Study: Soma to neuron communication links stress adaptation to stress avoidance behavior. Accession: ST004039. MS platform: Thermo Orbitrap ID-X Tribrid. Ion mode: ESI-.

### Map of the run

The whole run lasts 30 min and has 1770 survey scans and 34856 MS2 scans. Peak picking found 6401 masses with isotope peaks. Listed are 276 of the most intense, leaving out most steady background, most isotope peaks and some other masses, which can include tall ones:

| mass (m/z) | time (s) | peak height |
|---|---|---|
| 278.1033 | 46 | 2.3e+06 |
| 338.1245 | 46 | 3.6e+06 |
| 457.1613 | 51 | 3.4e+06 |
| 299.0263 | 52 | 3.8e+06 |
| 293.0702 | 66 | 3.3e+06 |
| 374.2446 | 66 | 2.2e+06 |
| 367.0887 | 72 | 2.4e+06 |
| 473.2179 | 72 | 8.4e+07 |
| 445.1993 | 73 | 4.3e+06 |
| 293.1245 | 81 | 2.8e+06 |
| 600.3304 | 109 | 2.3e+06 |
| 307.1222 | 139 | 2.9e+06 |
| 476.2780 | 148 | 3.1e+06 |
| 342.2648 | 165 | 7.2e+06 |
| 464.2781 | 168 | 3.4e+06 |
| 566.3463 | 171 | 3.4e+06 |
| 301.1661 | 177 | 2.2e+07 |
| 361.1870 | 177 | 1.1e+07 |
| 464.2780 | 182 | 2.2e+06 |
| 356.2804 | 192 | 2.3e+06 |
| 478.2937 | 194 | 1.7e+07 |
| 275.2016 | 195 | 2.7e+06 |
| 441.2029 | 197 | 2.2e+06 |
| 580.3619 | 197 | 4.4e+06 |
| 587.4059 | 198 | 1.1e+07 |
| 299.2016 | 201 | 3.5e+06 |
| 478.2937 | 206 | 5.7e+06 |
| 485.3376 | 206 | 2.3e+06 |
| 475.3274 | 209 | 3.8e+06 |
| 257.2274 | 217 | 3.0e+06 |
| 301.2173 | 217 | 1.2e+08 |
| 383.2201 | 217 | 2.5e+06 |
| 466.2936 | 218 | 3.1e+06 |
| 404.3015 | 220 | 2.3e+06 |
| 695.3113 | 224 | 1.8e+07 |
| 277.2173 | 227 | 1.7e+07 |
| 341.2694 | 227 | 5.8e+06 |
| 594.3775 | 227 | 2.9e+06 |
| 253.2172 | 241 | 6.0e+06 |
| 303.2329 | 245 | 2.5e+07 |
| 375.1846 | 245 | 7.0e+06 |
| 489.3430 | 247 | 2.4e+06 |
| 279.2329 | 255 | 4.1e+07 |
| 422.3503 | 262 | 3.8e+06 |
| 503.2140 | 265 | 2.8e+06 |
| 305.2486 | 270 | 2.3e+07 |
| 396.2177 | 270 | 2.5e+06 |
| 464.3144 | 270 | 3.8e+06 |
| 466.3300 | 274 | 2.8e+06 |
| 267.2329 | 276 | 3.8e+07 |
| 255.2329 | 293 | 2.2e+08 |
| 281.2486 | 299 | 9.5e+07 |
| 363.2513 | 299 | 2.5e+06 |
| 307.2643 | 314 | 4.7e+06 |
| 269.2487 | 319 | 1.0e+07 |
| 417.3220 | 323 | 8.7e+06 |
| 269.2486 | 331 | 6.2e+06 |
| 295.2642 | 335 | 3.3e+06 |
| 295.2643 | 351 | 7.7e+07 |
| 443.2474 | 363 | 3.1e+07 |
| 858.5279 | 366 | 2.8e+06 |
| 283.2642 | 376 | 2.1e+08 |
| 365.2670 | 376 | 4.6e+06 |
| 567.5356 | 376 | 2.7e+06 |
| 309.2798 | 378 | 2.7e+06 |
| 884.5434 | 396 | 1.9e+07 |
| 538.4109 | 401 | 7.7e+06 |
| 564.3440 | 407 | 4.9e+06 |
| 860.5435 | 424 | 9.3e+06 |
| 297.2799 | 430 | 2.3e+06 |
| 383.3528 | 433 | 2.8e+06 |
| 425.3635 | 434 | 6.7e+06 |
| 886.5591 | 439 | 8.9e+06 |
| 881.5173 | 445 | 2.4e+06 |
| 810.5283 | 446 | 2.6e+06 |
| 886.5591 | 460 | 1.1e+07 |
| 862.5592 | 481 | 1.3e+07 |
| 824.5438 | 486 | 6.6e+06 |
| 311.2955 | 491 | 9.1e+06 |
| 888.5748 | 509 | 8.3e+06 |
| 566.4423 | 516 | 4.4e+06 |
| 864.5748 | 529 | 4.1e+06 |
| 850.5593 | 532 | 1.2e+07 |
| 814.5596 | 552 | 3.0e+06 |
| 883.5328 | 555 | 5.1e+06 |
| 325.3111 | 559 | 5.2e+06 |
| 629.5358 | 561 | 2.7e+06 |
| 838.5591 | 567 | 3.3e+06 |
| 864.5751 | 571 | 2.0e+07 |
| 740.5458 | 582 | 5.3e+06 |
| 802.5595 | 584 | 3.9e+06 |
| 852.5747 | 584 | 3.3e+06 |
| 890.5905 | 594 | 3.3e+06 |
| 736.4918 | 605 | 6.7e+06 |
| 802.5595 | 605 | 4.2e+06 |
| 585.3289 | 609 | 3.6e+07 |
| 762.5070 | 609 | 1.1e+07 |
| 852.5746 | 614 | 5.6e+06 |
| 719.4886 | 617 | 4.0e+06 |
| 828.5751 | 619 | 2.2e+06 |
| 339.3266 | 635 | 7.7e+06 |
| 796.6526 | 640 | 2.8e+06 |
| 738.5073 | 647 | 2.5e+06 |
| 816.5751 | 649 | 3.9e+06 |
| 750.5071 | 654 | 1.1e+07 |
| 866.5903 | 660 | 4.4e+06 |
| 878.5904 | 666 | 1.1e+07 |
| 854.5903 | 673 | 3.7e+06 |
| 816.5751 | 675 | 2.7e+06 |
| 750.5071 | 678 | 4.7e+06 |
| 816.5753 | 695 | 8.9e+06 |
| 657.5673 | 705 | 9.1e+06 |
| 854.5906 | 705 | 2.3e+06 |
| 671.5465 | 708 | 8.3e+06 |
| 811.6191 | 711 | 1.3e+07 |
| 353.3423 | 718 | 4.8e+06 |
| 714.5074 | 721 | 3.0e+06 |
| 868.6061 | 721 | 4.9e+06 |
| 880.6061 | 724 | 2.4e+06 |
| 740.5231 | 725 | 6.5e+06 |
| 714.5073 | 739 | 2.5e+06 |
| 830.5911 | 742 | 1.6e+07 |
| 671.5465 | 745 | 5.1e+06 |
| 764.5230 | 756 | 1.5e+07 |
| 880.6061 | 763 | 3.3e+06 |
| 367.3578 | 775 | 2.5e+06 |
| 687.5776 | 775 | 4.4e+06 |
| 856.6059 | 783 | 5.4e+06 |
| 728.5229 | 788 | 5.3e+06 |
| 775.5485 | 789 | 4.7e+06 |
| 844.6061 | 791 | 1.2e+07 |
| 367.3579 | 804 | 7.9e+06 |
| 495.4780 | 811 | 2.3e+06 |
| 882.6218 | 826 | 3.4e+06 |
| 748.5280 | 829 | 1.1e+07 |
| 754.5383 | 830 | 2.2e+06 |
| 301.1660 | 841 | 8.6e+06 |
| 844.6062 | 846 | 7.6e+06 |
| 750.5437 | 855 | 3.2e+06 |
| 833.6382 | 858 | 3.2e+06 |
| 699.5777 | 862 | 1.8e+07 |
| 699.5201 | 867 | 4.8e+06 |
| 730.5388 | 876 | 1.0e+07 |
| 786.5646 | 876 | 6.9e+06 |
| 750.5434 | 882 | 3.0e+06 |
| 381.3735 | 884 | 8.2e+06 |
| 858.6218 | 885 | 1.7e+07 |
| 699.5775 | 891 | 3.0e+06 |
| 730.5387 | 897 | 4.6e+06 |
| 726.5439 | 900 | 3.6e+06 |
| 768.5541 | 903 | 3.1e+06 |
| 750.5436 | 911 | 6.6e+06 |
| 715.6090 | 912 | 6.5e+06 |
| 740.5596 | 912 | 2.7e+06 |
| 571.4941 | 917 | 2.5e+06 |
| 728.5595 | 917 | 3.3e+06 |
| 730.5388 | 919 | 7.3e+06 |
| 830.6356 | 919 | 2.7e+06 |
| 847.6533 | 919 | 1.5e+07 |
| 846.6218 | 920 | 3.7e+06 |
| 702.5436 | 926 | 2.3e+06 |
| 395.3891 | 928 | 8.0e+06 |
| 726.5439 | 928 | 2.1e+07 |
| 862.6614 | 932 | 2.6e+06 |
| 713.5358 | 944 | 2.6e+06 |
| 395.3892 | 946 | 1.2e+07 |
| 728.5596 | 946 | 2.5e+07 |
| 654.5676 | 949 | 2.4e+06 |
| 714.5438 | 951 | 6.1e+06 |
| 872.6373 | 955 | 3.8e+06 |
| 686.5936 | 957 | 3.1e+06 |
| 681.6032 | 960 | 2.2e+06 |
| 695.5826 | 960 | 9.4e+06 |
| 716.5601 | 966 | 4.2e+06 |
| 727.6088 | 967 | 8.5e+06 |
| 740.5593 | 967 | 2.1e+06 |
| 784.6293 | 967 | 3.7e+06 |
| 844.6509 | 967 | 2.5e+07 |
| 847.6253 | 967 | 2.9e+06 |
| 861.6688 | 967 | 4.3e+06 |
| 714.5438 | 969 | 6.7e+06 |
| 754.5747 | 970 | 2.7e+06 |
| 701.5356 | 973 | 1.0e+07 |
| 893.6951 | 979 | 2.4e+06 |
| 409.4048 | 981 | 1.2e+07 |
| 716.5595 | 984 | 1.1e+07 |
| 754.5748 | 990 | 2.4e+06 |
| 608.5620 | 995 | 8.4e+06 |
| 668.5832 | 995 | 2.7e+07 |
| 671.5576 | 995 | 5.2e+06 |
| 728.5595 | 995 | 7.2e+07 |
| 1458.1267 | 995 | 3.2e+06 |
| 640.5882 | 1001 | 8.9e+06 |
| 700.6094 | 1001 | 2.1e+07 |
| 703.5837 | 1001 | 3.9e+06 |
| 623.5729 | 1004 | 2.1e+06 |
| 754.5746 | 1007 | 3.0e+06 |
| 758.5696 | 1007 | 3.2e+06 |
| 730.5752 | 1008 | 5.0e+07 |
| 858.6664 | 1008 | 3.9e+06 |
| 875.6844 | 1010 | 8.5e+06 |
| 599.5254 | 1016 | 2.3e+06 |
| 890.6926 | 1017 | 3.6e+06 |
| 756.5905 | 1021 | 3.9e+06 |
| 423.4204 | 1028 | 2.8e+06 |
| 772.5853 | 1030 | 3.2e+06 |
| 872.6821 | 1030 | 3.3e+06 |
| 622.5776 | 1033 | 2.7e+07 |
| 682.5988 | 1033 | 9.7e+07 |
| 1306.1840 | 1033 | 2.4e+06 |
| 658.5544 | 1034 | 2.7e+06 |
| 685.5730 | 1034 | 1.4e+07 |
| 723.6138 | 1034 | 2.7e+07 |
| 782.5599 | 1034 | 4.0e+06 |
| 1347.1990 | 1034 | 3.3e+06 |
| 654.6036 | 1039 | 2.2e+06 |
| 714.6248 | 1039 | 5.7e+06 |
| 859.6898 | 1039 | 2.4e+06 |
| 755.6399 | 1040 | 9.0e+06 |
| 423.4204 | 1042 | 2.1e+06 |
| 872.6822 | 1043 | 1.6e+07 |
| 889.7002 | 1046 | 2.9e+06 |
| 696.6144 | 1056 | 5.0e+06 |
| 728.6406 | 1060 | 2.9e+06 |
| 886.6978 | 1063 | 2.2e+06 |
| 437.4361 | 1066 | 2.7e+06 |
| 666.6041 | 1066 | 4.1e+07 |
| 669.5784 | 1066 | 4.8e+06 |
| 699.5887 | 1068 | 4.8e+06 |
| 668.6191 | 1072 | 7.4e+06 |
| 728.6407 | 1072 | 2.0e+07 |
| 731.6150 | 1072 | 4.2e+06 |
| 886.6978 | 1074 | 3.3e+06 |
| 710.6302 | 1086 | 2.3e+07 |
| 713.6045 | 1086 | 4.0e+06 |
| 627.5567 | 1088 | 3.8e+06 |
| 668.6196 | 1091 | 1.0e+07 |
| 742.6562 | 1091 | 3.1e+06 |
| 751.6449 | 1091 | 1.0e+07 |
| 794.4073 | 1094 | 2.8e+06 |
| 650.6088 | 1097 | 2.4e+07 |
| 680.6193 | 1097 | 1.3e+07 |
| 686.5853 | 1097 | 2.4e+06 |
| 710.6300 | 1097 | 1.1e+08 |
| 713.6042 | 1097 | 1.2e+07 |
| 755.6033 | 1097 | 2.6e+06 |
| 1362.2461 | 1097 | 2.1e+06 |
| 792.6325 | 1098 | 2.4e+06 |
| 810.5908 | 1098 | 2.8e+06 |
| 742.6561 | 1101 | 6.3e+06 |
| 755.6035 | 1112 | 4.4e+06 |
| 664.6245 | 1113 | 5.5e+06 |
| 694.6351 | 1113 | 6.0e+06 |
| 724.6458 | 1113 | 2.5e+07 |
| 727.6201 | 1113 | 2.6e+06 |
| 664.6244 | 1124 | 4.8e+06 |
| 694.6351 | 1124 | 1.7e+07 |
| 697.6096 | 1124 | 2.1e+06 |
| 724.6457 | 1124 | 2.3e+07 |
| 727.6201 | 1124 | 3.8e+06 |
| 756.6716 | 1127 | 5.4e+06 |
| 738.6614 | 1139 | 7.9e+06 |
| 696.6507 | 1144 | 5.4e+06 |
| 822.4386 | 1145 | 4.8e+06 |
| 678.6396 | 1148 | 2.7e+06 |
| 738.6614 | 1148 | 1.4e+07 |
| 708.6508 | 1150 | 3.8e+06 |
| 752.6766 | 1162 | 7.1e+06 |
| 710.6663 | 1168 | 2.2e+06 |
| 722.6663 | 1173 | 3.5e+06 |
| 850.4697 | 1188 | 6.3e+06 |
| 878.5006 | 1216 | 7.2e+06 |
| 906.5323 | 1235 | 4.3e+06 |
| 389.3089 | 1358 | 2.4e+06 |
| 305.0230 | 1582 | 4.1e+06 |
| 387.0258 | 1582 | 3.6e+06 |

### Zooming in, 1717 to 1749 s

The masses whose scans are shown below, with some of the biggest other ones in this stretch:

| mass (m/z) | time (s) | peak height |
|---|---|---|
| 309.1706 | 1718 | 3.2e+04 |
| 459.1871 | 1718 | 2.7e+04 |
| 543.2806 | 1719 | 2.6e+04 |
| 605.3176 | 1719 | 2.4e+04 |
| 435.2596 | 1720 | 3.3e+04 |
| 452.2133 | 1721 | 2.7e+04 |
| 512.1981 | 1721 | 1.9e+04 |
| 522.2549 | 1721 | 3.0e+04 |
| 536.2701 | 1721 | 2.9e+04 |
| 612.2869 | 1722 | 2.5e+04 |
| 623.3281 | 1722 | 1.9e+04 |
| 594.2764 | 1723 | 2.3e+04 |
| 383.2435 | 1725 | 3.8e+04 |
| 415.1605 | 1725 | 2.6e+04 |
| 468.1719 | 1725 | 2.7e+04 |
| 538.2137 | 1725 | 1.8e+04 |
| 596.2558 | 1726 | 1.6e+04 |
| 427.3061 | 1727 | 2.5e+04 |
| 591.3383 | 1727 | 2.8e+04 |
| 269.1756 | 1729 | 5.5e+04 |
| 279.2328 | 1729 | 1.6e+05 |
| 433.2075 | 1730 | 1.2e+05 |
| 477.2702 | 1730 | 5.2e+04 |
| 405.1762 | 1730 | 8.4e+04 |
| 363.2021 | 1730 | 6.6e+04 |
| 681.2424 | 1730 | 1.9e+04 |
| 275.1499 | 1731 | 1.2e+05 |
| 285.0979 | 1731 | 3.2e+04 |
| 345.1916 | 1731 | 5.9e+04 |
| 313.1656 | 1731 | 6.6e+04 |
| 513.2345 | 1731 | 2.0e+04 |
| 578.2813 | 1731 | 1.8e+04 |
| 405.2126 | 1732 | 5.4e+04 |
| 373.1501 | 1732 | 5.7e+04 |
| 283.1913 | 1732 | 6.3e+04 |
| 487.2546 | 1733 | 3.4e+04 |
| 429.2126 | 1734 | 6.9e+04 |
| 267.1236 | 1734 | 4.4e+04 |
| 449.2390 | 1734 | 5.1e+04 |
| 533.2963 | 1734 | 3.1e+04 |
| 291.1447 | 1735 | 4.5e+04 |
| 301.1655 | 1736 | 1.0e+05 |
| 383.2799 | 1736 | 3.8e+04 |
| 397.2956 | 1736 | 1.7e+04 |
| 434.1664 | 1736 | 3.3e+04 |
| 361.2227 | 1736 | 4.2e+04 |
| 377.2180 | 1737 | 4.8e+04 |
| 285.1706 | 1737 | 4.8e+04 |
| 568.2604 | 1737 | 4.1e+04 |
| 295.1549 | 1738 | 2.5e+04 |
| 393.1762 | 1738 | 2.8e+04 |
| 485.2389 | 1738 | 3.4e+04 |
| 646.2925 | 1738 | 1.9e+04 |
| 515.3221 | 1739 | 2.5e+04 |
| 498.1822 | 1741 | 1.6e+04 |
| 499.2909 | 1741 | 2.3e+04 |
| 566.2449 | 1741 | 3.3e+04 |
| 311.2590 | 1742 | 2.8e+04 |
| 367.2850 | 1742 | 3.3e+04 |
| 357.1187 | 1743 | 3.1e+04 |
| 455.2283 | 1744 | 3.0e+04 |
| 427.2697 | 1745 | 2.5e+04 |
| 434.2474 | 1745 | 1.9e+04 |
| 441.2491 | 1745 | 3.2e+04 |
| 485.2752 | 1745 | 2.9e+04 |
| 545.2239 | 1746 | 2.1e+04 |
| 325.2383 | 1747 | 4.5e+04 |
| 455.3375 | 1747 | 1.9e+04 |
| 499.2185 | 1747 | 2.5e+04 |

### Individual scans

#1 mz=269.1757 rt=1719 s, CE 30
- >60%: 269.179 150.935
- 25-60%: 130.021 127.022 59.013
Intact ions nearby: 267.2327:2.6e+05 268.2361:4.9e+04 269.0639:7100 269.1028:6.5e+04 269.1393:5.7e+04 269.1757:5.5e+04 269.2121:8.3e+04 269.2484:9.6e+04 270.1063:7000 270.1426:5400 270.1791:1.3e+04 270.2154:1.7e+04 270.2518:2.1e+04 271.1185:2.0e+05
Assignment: Tentative composition C15H25O4-. This scan alone may not settle the call. The spectrum may be mixed.

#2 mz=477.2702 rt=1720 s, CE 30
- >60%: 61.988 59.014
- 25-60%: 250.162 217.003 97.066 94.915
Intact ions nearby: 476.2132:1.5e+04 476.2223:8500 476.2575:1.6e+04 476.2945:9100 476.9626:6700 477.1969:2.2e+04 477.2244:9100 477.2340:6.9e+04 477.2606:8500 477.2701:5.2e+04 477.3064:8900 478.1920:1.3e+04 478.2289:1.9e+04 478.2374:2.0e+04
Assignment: Tentative composition C23H41O10-. This ion alone may not settle the call. Much of the strong signal is not assigned to this ion. The spectrum may be mixed.

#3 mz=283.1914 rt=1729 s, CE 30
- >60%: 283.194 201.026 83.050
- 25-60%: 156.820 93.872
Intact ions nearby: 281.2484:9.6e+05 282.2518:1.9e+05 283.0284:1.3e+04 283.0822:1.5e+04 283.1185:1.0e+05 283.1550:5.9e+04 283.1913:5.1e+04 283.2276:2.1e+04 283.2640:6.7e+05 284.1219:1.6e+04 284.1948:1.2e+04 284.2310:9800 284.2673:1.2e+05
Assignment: Tentative composition C16H27O4-. The spectrum may be mixed.

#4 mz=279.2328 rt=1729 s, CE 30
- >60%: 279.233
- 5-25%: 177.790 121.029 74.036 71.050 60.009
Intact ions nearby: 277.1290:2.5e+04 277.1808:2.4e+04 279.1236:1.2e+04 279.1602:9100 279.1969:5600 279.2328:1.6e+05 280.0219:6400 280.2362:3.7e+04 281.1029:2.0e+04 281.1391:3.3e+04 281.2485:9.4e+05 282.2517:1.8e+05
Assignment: Tentative composition C18H31O2-.

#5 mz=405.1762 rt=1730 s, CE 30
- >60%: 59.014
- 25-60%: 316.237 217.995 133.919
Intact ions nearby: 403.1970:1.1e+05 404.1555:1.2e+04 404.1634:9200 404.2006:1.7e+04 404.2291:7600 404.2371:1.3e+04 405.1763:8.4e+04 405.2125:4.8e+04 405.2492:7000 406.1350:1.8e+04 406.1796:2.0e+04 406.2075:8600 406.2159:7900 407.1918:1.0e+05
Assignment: Tentative composition C18H29O10-. (p = 0.85).
Peak assignments: 59.014: C2H3O2-

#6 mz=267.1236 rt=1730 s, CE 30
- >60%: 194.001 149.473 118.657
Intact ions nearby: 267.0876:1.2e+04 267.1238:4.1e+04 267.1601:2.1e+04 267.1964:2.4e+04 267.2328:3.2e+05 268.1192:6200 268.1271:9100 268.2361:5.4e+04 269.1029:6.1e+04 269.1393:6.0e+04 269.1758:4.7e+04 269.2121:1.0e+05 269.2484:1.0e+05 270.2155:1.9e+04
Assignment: Tentative composition C14H19O5-. This scan alone may not settle the call. The spectrum may be mixed.

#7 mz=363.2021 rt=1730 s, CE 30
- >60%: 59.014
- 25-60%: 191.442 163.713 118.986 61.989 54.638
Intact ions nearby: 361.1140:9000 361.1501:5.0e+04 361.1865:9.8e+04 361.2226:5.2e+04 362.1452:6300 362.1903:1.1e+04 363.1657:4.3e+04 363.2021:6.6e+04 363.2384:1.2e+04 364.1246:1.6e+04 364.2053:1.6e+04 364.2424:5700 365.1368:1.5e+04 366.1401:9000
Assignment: Tentative composition C17H31O8-. Much of the strong signal is not assigned to this ion.

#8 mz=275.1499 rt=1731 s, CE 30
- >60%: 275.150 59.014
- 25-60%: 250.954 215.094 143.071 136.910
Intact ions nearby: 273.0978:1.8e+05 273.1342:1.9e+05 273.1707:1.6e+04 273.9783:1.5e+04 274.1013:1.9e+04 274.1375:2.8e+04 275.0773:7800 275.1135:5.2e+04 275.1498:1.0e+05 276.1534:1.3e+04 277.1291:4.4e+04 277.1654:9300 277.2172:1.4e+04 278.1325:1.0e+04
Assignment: Tentative composition C13H23O6-.

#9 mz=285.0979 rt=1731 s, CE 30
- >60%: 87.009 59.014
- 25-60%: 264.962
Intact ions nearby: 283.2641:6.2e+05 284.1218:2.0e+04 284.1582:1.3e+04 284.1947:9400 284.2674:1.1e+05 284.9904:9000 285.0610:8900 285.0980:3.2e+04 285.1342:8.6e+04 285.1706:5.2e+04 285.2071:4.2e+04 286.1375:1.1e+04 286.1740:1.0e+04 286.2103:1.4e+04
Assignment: Ion formula C13H17O7-; adduct and structure open. (p = 0.95).
Peak assignments: 87.009: C3H3O3- loss of C10H14O4; 59.014: C2H3O2-

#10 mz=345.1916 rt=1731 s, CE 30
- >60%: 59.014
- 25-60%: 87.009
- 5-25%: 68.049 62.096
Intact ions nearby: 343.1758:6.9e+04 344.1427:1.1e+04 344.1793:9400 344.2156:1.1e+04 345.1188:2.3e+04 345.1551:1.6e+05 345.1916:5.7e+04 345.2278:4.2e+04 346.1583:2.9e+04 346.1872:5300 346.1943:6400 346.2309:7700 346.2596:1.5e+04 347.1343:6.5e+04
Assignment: Tentative composition C17H29O7-. (p = 0.78) The spectrum may be mixed.
Peak assignments: 87.009: C3H3O3-; 59.014: C2H3O2-

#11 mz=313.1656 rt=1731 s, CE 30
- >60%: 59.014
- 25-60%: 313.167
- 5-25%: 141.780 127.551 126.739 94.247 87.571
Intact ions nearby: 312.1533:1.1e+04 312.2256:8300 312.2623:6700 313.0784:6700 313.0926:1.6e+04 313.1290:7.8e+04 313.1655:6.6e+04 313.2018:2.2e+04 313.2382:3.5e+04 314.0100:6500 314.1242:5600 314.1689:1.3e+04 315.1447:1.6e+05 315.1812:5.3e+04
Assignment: Ion formula C16H25O6-; adduct and structure open. This scan alone may not settle the call. (p = 0.95) The spectrum may be mixed.
Peak assignments: 313.167: C16H25O6- precursor; 59.014: C2H3O2-

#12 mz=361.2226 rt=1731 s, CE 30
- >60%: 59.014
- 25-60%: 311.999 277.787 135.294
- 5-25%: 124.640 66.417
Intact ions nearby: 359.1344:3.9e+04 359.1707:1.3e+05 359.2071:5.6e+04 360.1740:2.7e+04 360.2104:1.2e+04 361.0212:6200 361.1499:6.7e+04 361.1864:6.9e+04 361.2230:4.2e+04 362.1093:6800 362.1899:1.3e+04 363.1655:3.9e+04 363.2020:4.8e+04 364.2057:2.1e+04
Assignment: Tentative composition C18H33O7-. Much of the strong signal is not assigned to this ion. The spectrum may be mixed.

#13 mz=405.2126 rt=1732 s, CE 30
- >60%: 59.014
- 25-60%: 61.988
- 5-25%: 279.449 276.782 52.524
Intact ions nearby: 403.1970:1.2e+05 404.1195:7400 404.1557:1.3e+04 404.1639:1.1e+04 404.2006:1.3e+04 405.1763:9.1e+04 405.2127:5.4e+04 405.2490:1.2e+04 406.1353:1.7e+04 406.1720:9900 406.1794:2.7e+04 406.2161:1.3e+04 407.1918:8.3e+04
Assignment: Tentative composition C19H33O9-. (p = 0.80) The spectrum may be mixed.
Peak assignments: 59.014: C2H3O2-

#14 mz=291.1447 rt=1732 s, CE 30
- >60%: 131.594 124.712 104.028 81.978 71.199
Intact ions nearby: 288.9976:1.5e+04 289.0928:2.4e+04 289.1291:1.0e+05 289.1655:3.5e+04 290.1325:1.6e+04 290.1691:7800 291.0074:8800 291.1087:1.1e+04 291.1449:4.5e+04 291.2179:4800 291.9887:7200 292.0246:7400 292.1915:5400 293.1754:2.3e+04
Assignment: Ion formula C13H23O7-; adduct and structure open. This ion alone may not settle the call. Much of the strong signal is not assigned to this ion.

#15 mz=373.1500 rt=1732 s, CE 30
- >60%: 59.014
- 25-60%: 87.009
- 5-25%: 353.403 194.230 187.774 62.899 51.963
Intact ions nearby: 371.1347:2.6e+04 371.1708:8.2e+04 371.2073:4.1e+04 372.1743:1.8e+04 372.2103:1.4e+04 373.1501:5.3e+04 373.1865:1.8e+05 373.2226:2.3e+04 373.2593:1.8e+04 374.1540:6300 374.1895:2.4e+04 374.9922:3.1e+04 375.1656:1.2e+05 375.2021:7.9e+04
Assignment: Tentative composition C17H25O9-. (p = 0.59) The spectrum may be mixed.
Peak assignments: 87.009: C3H3O3-; 59.014: C2H3O2-

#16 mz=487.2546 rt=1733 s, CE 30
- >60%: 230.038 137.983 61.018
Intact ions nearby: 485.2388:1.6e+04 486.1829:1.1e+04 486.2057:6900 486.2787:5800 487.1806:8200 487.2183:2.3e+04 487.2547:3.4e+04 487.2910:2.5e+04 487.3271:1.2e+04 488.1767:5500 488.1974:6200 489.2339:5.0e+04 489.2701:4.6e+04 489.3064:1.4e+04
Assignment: Tentative composition C24H39O10-. This scan alone may not settle the call. Much of the strong signal is not assigned to this ion. The spectrum may be mixed.

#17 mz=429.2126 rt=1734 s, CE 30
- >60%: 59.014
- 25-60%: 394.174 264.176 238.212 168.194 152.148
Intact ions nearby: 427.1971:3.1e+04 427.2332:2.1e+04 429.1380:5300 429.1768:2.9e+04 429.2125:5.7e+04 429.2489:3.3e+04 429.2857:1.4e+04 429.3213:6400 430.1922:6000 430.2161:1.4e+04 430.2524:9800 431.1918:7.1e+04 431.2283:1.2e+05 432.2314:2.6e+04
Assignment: Tentative composition C21H33O9-. This scan alone may not settle the call. Much of the strong signal is not assigned to this ion. The spectrum may be mixed.

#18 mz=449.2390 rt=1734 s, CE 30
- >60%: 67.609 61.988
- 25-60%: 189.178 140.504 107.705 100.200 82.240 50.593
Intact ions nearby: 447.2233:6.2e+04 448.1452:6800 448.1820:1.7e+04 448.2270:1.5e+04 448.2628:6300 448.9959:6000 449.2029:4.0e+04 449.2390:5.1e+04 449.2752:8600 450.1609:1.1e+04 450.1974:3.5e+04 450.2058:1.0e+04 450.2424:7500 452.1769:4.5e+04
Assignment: Tentative composition C21H37O10-. This ion alone may not settle the call. Much of the strong signal is not assigned to this ion. The spectrum may be mixed.

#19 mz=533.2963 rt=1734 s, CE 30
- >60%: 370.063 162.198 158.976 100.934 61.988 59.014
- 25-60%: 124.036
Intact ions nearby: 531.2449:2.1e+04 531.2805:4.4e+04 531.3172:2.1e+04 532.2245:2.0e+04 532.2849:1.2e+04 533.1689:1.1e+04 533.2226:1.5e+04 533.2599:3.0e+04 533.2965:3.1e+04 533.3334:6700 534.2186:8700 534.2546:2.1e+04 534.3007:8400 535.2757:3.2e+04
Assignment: Tentative composition C26H45O11-. This ion alone may not settle the call. Much of the strong signal is not assigned to this ion. The spectrum may be mixed.

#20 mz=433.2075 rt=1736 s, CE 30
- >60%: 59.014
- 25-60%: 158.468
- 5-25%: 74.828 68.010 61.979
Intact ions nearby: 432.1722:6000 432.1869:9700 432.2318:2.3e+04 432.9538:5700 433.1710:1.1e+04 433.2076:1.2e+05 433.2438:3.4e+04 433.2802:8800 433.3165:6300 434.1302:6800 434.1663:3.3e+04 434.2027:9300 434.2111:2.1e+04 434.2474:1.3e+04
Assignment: Tentative composition C20H33O10-. (p = 0.85).
Peak assignments: 59.014: C2H3O2-

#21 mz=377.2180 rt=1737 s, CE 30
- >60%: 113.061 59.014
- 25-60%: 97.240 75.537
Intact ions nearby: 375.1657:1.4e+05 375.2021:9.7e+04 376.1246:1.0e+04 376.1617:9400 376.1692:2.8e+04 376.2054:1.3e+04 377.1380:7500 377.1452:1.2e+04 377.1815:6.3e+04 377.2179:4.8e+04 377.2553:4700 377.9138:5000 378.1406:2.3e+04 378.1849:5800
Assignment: Ion formula C18H33O8-; adduct and structure open. (p = 0.96) The spectrum may be mixed.
Peak assignments: 113.061: C6H9O2-; 59.014: C2H3O2-

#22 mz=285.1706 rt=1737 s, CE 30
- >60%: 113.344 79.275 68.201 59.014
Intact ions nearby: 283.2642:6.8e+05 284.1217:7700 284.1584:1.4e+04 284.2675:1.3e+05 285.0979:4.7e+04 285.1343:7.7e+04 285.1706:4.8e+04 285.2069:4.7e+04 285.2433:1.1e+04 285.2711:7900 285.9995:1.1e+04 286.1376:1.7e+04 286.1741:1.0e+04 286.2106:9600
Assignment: Tentative composition C15H25O5-. This scan alone may not settle the call. The spectrum may be mixed.

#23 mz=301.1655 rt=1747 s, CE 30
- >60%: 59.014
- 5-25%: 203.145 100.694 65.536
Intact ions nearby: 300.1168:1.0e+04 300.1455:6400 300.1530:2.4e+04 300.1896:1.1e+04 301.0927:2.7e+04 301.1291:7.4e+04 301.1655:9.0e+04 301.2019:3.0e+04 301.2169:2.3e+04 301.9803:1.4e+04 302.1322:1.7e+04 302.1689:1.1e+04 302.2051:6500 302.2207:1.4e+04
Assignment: Ion formula C15H25O6-; adduct and structure open. This scan alone may not settle the call. (p = 0.92) The spectrum may be mixed.
Peak assignments: 203.145: C14H19O-; 59.014: C2H3O2-

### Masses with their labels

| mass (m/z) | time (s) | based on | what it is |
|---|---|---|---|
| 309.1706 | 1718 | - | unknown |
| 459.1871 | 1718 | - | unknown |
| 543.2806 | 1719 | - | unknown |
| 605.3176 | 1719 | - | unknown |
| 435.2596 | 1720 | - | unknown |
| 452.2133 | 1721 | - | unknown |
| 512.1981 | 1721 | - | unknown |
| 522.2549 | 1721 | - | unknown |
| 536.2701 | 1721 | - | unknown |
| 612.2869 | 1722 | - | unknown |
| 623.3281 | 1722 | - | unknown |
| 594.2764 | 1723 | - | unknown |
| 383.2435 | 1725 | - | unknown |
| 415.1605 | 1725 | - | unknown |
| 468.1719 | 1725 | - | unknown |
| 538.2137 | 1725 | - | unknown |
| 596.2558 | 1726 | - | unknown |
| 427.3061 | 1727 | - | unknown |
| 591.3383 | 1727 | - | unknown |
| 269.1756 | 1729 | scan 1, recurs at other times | tentatively C15H25O4- (the spectrum may be mixed) (perhaps background, or a peak's tail) |
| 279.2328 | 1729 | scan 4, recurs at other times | tentatively C18H31O2- (perhaps background, or a peak's tail) |
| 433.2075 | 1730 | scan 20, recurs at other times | tentatively C20H33O10- (perhaps background, or a peak's tail) |
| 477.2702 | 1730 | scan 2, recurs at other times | tentatively C23H41O10- (the spectrum may be mixed) (perhaps background, or a peak's tail) |
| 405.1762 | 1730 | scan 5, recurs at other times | tentatively C18H29O10- (perhaps background, or a peak's tail) |
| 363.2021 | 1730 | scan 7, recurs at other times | tentatively C17H31O8- (the spectrum may be mixed) (perhaps background, or a peak's tail) |
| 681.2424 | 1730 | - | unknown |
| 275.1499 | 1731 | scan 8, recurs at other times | tentatively C13H23O6- (perhaps background, or a peak's tail) |
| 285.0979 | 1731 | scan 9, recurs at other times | C13H17O7- (perhaps background, or a peak's tail) |
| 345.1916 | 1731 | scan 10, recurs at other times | tentatively C17H29O7- (the spectrum may be mixed) (perhaps background, or a peak's tail) |
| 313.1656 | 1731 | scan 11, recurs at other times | probably C16H25O6- (the spectrum may be mixed) (perhaps background, or a peak's tail) |
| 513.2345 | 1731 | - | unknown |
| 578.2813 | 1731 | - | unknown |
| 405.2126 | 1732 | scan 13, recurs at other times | tentatively C19H33O9- (the spectrum may be mixed) (perhaps background, or a peak's tail) |
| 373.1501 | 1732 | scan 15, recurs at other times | tentatively C17H25O9- (the spectrum may be mixed) (perhaps background, or a peak's tail) |
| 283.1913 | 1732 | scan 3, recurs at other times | tentatively C16H27O4- (the spectrum may be mixed) (perhaps background, or a peak's tail) |
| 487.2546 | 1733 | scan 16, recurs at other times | tentatively C24H39O10- (the spectrum may be mixed) (perhaps background, or a peak's tail) |
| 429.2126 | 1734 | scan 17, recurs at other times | tentatively C21H33O9- (the spectrum may be mixed) (perhaps background, or a peak's tail) |
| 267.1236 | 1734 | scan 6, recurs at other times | tentatively C14H19O5- (the spectrum may be mixed) (perhaps background, or a peak's tail) |
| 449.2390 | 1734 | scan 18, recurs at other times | tentatively C21H37O10- (the spectrum may be mixed) (perhaps background, or a peak's tail) |
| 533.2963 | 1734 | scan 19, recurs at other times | tentatively C26H45O11- (the spectrum may be mixed) (perhaps background, or a peak's tail) |
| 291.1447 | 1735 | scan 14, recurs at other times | probably C13H23O7- (the spectrum may be mixed) (perhaps background, or a peak's tail) |
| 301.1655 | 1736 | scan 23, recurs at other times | probably C15H25O6- (the spectrum may be mixed) (perhaps background, or a peak's tail) |
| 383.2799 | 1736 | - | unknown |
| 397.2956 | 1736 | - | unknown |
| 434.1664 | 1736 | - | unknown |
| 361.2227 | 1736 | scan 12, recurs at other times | tentatively C18H33O7- (the spectrum may be mixed) (perhaps background, or a peak's tail) |
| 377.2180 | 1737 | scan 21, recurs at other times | C18H33O8- (the spectrum may be mixed) (perhaps background, or a peak's tail) |
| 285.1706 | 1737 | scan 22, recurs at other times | tentatively C15H25O5- (the spectrum may be mixed) (perhaps background, or a peak's tail) |
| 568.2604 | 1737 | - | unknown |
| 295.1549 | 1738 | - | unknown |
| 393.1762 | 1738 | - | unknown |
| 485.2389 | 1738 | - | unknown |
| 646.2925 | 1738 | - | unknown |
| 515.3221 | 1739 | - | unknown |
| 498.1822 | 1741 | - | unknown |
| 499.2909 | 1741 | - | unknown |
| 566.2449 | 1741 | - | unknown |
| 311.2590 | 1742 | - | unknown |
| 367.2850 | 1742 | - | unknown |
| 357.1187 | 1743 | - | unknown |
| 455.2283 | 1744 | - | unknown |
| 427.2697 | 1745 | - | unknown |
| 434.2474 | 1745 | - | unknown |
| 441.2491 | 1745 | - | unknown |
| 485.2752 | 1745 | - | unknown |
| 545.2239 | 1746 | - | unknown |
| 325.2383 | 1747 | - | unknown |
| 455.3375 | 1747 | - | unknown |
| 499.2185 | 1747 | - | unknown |